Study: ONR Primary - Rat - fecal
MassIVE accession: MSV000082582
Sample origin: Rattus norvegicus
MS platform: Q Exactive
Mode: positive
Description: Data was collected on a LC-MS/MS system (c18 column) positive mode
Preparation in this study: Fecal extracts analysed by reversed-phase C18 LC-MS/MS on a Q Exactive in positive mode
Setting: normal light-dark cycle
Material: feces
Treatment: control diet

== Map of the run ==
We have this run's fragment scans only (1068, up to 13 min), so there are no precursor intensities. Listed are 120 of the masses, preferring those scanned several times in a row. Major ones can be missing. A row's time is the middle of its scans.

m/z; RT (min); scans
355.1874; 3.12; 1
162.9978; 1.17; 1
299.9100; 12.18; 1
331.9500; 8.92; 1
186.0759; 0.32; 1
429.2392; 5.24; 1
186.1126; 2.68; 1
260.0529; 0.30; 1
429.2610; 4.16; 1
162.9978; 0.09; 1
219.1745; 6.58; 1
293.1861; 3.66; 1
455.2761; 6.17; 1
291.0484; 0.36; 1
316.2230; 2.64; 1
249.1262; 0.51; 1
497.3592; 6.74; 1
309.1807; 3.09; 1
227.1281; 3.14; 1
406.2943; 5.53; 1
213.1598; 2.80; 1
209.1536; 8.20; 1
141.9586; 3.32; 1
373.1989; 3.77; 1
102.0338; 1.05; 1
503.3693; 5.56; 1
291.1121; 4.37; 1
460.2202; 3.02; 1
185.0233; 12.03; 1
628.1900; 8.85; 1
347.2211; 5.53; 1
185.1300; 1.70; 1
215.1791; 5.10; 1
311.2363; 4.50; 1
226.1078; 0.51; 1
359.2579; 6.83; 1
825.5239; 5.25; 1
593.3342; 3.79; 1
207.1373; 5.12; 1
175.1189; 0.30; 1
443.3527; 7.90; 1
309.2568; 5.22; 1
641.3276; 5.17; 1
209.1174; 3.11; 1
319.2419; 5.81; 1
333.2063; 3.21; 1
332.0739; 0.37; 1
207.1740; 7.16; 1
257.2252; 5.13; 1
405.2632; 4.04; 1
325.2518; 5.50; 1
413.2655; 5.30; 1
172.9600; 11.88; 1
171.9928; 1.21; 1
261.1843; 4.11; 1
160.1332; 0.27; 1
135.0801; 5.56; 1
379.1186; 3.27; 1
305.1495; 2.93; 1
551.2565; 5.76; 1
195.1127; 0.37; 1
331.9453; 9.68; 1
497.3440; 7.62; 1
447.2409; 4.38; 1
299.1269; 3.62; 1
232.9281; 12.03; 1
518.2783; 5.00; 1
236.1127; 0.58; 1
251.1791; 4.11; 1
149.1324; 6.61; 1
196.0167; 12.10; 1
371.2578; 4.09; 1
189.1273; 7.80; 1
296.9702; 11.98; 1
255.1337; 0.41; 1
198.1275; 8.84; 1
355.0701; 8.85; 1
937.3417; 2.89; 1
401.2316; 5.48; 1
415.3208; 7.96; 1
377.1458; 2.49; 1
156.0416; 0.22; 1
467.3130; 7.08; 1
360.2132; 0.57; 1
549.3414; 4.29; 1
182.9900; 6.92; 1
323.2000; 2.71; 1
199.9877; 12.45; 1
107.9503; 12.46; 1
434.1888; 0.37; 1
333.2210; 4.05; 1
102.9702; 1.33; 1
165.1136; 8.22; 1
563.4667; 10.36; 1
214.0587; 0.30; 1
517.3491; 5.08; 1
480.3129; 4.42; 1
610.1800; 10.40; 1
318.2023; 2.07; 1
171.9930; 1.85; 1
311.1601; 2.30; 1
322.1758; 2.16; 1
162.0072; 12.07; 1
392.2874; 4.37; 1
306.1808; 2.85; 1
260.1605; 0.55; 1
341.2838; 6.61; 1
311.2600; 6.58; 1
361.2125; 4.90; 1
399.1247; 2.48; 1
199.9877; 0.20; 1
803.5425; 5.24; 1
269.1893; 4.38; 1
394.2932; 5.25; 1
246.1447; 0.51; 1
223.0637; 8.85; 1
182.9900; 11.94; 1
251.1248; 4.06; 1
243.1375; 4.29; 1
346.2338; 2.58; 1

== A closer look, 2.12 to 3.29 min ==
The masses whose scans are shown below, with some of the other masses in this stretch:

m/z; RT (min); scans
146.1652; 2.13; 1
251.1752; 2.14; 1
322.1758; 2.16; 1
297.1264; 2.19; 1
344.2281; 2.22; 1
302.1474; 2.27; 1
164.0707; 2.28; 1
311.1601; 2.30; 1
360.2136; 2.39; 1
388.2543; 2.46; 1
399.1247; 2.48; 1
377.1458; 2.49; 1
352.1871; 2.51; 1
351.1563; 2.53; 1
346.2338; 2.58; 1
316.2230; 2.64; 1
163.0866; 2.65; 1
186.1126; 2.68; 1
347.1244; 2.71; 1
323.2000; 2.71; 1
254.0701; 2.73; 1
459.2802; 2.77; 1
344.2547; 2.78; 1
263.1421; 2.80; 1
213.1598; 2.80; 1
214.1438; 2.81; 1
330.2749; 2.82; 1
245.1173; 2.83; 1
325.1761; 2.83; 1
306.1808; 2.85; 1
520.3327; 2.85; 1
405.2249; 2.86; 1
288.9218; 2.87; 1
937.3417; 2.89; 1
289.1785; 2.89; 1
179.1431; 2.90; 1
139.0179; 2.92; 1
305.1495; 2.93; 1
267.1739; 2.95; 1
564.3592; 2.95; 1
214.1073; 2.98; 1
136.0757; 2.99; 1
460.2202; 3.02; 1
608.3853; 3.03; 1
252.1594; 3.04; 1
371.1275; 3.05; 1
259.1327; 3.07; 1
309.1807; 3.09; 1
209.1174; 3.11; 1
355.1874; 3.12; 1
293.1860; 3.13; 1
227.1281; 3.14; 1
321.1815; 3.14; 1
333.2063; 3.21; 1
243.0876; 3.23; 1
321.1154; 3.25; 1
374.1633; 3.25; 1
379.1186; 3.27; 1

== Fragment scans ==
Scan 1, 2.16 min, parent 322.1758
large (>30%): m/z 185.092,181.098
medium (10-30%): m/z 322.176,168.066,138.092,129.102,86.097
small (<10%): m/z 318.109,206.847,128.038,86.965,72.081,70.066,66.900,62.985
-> Candidate ion formulas, none certain: C16H24N3O4+, score 0.90. The first would be C16H23N3O4 as [M+H]+. Under C16H24N3O4+: fragment formulas: 185.092 C8H13N2O3+, 181.098 C9H13N2O2+, 168.066 C8H10NO3+, 138.092 C8H12NO+, 129.102 C6H13N2O+, 86.097 C5H12N+, 72.081 C4H10N+, 70.066 C4H8N+.

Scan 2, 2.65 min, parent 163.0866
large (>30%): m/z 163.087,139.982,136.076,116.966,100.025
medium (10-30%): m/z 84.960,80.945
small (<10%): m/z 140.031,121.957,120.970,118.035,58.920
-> Composition C9H11N2O+; not identified further. Another ion of the same compound would help confirm this. Some main peaks are unassigned, so the spectrum may be mixed.

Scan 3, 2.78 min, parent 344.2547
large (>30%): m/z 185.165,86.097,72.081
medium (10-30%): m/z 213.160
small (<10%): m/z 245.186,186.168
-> Ion C17H34N3O4+, likely [M+H]+ of C17H33N3O4; structure open. Confidence 0.99. Likely class: Polypeptides.
Ranked candidates for C17H33N3O4 [M+H]+:
- Val-Ile-Ile, CCC(C)C(NC(=O)C(NC(=O)C(N)C(C)C)C(C)CC)C(=O)O (0.06)
- Val-Ile-Leu, CCC(C)C(NC(=O)C(N)C(C)C)C(=O)NC(CC(C)C)C(=O)O (0.04)
- Val-Leu-Ile, CCC(C)C(NC(=O)C(CC(C)C)NC(=O)C(N)C(C)C)C(=O)O (0.03)
- something else (0.87)
Peak formulas, by exact mass:
- 72.081 C4H10N+
- 86.097 C5H12N+
- 185.165 C10H21N2O+
- 213.160 C11H21N2O2+
- 245.186 C12H25N2O3+ (C5H9NO lost)

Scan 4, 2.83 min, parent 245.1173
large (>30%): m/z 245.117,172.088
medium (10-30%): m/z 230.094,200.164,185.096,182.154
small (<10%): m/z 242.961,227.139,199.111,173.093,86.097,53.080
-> Ion C15H17O3+, likely [M+H]+ of C15H16O3; structure open. Confidence 0.90.
Peak formulas, by exact mass:
- 172.088 C12H12O+•
- 185.096 C13H13O+ (C2H4O2 lost)
- 230.094 C14H14O3+•
- 245.117 C15H17O3+ (precursor)

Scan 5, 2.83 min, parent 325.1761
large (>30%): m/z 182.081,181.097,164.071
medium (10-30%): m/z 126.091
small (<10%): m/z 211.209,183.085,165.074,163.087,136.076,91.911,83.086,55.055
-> Ion formula probably C16H25N2O5+. The call may need more than this one scan. Confidence 0.68.
Peak formulas, by exact mass:
- 126.091 C7H12NO+
- 136.076 C8H10NO+
- 163.087 C9H11N2O+
- 164.071 C9H10NO2+
- 181.097 C9H13N2O2+
- 182.081 C9H12NO3+

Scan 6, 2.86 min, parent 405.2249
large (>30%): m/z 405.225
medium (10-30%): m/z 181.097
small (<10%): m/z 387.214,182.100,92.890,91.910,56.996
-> Composition C21H34NaO6+; not identified further. A better scan would help confirm this.

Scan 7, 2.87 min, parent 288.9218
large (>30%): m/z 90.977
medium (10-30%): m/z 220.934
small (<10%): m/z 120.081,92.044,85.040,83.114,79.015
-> Likely inorganic or metal-containing ion. A better scan would help confirm this. Confidence 0.78.

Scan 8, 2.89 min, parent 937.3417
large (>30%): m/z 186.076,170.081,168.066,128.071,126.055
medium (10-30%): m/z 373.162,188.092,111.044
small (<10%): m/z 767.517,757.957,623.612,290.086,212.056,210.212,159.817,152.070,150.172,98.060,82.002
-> Low-mass fragments fit 168.066 C8H10NO3+, 128.071 C6H10NO2+, 126.055 C6H8NO2+, 111.044 C6H7O2+, 98.060 C5H8NO+.

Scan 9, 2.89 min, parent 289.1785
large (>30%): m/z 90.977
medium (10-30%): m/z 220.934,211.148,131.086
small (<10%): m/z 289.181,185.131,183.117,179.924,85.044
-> Composition C18H25O3+; not identified further. A better scan would help confirm this.

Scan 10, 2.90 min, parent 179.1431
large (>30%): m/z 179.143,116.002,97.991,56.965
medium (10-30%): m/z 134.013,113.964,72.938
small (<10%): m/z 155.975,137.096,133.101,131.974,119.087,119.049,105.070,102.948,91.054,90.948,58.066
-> Ion formula probably C12H19O+. May be an in-source fragment. Some main peaks are unassigned, so the spectrum may be mixed.

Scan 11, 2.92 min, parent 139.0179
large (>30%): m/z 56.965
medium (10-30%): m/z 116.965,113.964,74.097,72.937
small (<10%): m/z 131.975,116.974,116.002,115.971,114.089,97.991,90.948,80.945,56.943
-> Likely inorganic or metal-containing ion. Confidence 0.80.

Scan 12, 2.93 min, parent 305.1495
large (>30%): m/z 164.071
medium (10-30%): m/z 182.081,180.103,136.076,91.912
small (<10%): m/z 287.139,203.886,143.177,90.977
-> Composition C16H21N2O4+; not identified further. Confidence 1.00. Likely class: Pyridines and derivatives.
Peak formulas, by exact mass:
- 136.076 C8H10NO+
- 164.071 C9H10NO2+
- 180.103 C10H14NO2+
- 182.081 C9H12NO3+
- 287.139 C16H19N2O3+ (H2O lost)

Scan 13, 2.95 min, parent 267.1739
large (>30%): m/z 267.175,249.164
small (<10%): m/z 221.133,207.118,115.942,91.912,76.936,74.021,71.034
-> Composition C19H23O+; not identified further. Confidence 0.91.
Ranked candidates for C19H22O [M+H]+:
- 3-methyl-6-naphthalen-1-yl-2-prop-2-enyloxane, C=CCC1OC(c2cccc3ccccc23)CCC1C (0.09)
- 2,2,3,3-tetramethyl-4,4-diphenyloxetane, CC1(C)OC(c2ccccc2)(c2ccccc2)C1(C)C (0.05)
- 3-[4-(4-propan-2-ylphenyl)phenyl]but-2-en-1-ol, CC(=CCO)c1ccc(-c2ccc(C(C)C)cc2)cc1 (0.04)
- something else (0.82)
Peak formulas, by exact mass:
- 207.118 C16H15+ (C3H8O lost)
- 221.133 C17H17+ (C2H6O lost)
- 249.164 C19H21+ (H2O lost)
- 267.175 C19H23O+ (precursor)

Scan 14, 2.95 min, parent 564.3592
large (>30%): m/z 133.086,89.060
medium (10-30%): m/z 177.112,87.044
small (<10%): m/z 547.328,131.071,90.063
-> C24H50O13, seen as [M+NH4]+. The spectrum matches dodecaethylene glycol, OCCOCCOCCOCCOCCOCCOCCOCCOCCOCCOCCOCCO (MSI level 2). Class: Organic oxygen compounds > Organooxygen compounds.
Peak formulas, by exact mass:
- 87.044 C4H7O2+
- 89.060 C4H9O2+ (piece *CCOCCO)
- 131.071 C6H11O3+
- 133.086 C6H13O3+ (piece *CCOCCOCCO)
- 177.112 C8H17O4+ (piece *CCOCCOCCOCCO)

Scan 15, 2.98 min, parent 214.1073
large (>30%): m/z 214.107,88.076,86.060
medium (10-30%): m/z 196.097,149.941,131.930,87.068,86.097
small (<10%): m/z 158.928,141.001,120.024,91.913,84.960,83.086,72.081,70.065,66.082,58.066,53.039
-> Composition C10H16NO4+; not identified further. Confidence 0.93.
Peak formulas, by exact mass:
- 53.039 C4H5+
- 58.066 C3H8N+
- 70.065 C4H8N+
- 72.081 C4H10N+
- 83.086 C6H11+
- 86.060 C4H8NO+
- 86.097 C5H12N+
- 88.076 C4H10NO+
- 196.097 C10H14NO3+ (H2O lost)
- 214.107 C10H16NO4+ (precursor)

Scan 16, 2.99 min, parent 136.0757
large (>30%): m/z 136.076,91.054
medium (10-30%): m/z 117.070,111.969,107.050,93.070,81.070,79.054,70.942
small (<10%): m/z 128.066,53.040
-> Composition C8H10NO+; not identified further. Confidence 0.99.
Peak formulas, by exact mass:
- 53.040 C4H5+ (C4H5NO lost)
- 79.054 C6H7+ (C2H3NO lost)
- 81.070 C6H9+ (C2HNO lost)
- 91.054 C7H7+ (CH3NO lost)
- 93.070 C7H9+ (HNCO lost)
- 107.050 C7H7O+ (CH3N lost)
- 136.076 C8H10NO+ (precursor)

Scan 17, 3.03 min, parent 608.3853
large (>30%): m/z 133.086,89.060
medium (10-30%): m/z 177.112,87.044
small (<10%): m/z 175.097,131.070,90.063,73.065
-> C26H54O14, [M+NH4]+: HO-PEG13-OH or an isomer (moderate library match). OCCOCCOCCOCCOCCOCCOCCOCCOCCOCCOCCOCCOCCO.
Peak formulas, by exact mass:
- 73.065 C4H9O+
- 87.044 C4H7O2+
- 89.060 C4H9O2+
- 133.086 C6H13O3+
- 177.112 C8H17O4+

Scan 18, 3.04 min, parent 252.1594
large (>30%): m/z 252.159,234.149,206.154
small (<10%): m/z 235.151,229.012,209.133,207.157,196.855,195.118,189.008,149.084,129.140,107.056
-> Ion C14H22NO3+, likely [M+H]+ of C14H21NO3; structure open. Confidence 0.93.
Ranked candidates for C14H21NO3 [M+H]+:
- CC(C)CC(NCCc1ccc(O)cc1)C(=O)O (0.10)
- 8-(5-hydroxy-6-methyl-2-pyridinyl)octanoic acid, Cc1nc(CCCCCCCC(=O)O)ccc1O (0.06)
- 2-[(2-hydroxy-2-phenylethyl)amino]-4-methylpentanoic acid, CC(C)CC(NCC(O)c1ccccc1)C(=O)O (0.05)
- something else (0.79)
Peak formulas, by exact mass:
- 206.154 C13H20NO+ (CH2O2 lost)
- 234.149 C14H20NO2+ (H2O lost)
- 252.159 C14H22NO3+ (precursor)

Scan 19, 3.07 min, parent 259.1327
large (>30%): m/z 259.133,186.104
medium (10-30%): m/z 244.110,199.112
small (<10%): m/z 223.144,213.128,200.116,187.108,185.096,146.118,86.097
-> Composition C16H19O3+; not identified further. Confidence 0.99.
Peak formulas, by exact mass:
- 186.104 C13H14O+•
- 199.112 C14H15O+ (C2H4O2 lost)
- 244.110 C15H16O3+•
- 259.133 C16H19O3+ (precursor)

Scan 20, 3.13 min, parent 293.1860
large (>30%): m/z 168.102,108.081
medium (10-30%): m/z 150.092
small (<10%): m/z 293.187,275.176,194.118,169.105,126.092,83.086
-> Composition C16H25N2O3+; not identified further. Confidence 0.98.
Peak formulas, by exact mass:
- 83.086 C6H11+
- 108.081 C7H10N+
- 126.092 C7H12NO+
- 150.092 C9H12NO+
- 168.102 C9H14NO2+
- 275.176 C16H23N2O2+ (H2O lost)
- 293.187 C16H25N2O3+ (precursor)

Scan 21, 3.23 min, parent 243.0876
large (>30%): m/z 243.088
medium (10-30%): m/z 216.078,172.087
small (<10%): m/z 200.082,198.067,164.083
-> C12H10N4O2, seen as [M+H]+; assigned to lumichrome, Cc1cc2nc3[nH]c(=O)[nH]c(=O)c3nc2cc1C. Confidence 0.95. Likely class: Pteridines and derivatives.
Ranked candidates for C12H10N4O2 [M+H]+:
- lumichrome, Cc1cc2nc3[nH]c(=O)[nH]c(=O)c3nc2cc1C (0.95)
- something else (0.05)
Peak formulas, by exact mass:
- 172.087 C10H10N3+ (C2HNO2 lost)
- 198.067 C11H8N3O+ (CH3NO lost)
- 200.082 C11H10N3O+ (HNCO lost)
- 216.078 C11H10N3O2+ (HCN lost)
- 243.088 C12H11N4O2+ (precursor)

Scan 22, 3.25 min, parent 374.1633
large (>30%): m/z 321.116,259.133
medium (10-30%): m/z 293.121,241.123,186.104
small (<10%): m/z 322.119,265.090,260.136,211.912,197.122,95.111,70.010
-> Ion C17H28NO6S+, likely [M+NH4]+ of C17H24O6S; structure open. Confidence 0.95.
Peak formulas, by exact mass:
- 186.104 C13H14O+•
- 241.123 C16H17O2+
- 259.133 C16H19O3+
- 265.090 C14H17O3S+
- 293.121 C16H21O3S+
- 321.116 C17H21O4S+ (2 H2O + NH3 lost)

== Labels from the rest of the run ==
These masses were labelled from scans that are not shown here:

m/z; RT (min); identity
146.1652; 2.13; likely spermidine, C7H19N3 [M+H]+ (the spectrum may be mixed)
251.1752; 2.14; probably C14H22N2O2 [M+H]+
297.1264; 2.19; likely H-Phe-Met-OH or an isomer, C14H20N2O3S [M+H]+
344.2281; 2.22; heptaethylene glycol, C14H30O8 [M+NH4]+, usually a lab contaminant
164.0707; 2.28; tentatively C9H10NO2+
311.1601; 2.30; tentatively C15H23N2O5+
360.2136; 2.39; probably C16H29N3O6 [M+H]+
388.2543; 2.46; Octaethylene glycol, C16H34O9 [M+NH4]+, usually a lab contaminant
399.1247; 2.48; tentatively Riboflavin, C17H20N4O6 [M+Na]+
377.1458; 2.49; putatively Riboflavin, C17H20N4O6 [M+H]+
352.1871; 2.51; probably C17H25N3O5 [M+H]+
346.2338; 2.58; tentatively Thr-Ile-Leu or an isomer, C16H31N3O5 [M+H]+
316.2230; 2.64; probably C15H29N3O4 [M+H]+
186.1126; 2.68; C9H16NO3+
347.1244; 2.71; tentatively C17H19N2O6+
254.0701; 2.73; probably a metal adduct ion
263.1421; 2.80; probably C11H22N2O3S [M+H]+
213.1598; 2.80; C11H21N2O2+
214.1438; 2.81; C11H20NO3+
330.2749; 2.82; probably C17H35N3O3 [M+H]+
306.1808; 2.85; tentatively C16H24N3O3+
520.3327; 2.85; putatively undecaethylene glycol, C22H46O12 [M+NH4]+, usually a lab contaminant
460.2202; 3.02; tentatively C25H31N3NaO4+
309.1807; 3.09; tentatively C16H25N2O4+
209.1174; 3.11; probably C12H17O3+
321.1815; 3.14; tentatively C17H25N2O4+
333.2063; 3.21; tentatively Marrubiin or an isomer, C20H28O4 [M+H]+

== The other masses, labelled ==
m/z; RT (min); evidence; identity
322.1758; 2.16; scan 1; unknown
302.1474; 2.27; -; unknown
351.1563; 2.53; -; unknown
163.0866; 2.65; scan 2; probably C9H11N2O+ (the spectrum may be mixed)
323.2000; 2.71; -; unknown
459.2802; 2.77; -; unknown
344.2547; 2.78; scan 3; probably C17H33N3O4 [M+H]+
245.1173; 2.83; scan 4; probably C15H16O3 [M+H]+
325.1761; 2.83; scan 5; tentatively C16H25N2O5+
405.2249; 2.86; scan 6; probably C21H34NaO6+
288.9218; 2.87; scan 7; probably an inorganic or metal-containing ion
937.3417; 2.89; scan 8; unknown
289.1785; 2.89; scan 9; probably C18H25O3+
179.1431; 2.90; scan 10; tentatively C12H19O+ (the spectrum may be mixed)
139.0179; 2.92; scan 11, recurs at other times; probably an inorganic or metal-containing ion (perhaps background, or a peak's tail)
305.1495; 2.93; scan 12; C16H21N2O4+
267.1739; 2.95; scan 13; C19H23O+
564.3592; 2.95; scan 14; putatively dodecaethylene glycol, C24H50O13 [M+NH4]+, usually a lab contaminant
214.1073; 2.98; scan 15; C10H16NO4+
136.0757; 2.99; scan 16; C8H10NO+
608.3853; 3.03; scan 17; tentatively HO-PEG13-OH or an isomer, C26H54O14 [M+NH4]+, usually a lab contaminant
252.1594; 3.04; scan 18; probably C14H21NO3 [M+H]+
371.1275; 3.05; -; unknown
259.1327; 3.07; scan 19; C16H19O3+
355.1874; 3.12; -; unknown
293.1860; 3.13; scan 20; C16H25N2O3+
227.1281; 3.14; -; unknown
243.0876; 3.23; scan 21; lumichrome, C12H10N4O2 [M+H]+
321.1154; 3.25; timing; probably [M+H-2H2O]+ of the molecule that gives 374.1633 (C17H24O6S)
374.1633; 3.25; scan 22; probably C17H24O6S [M+NH4]+
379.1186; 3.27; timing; probably [M+Na]+ of the molecule that gives 374.1633 (C17H24O6S)

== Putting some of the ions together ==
- At 3.25 min, 3 masses probably come from one molecule, C17H24O6S: 374.1633 [M+NH4]+, 379.1186 [M+Na]+ and 321.1154 [M+H-2H2O]+.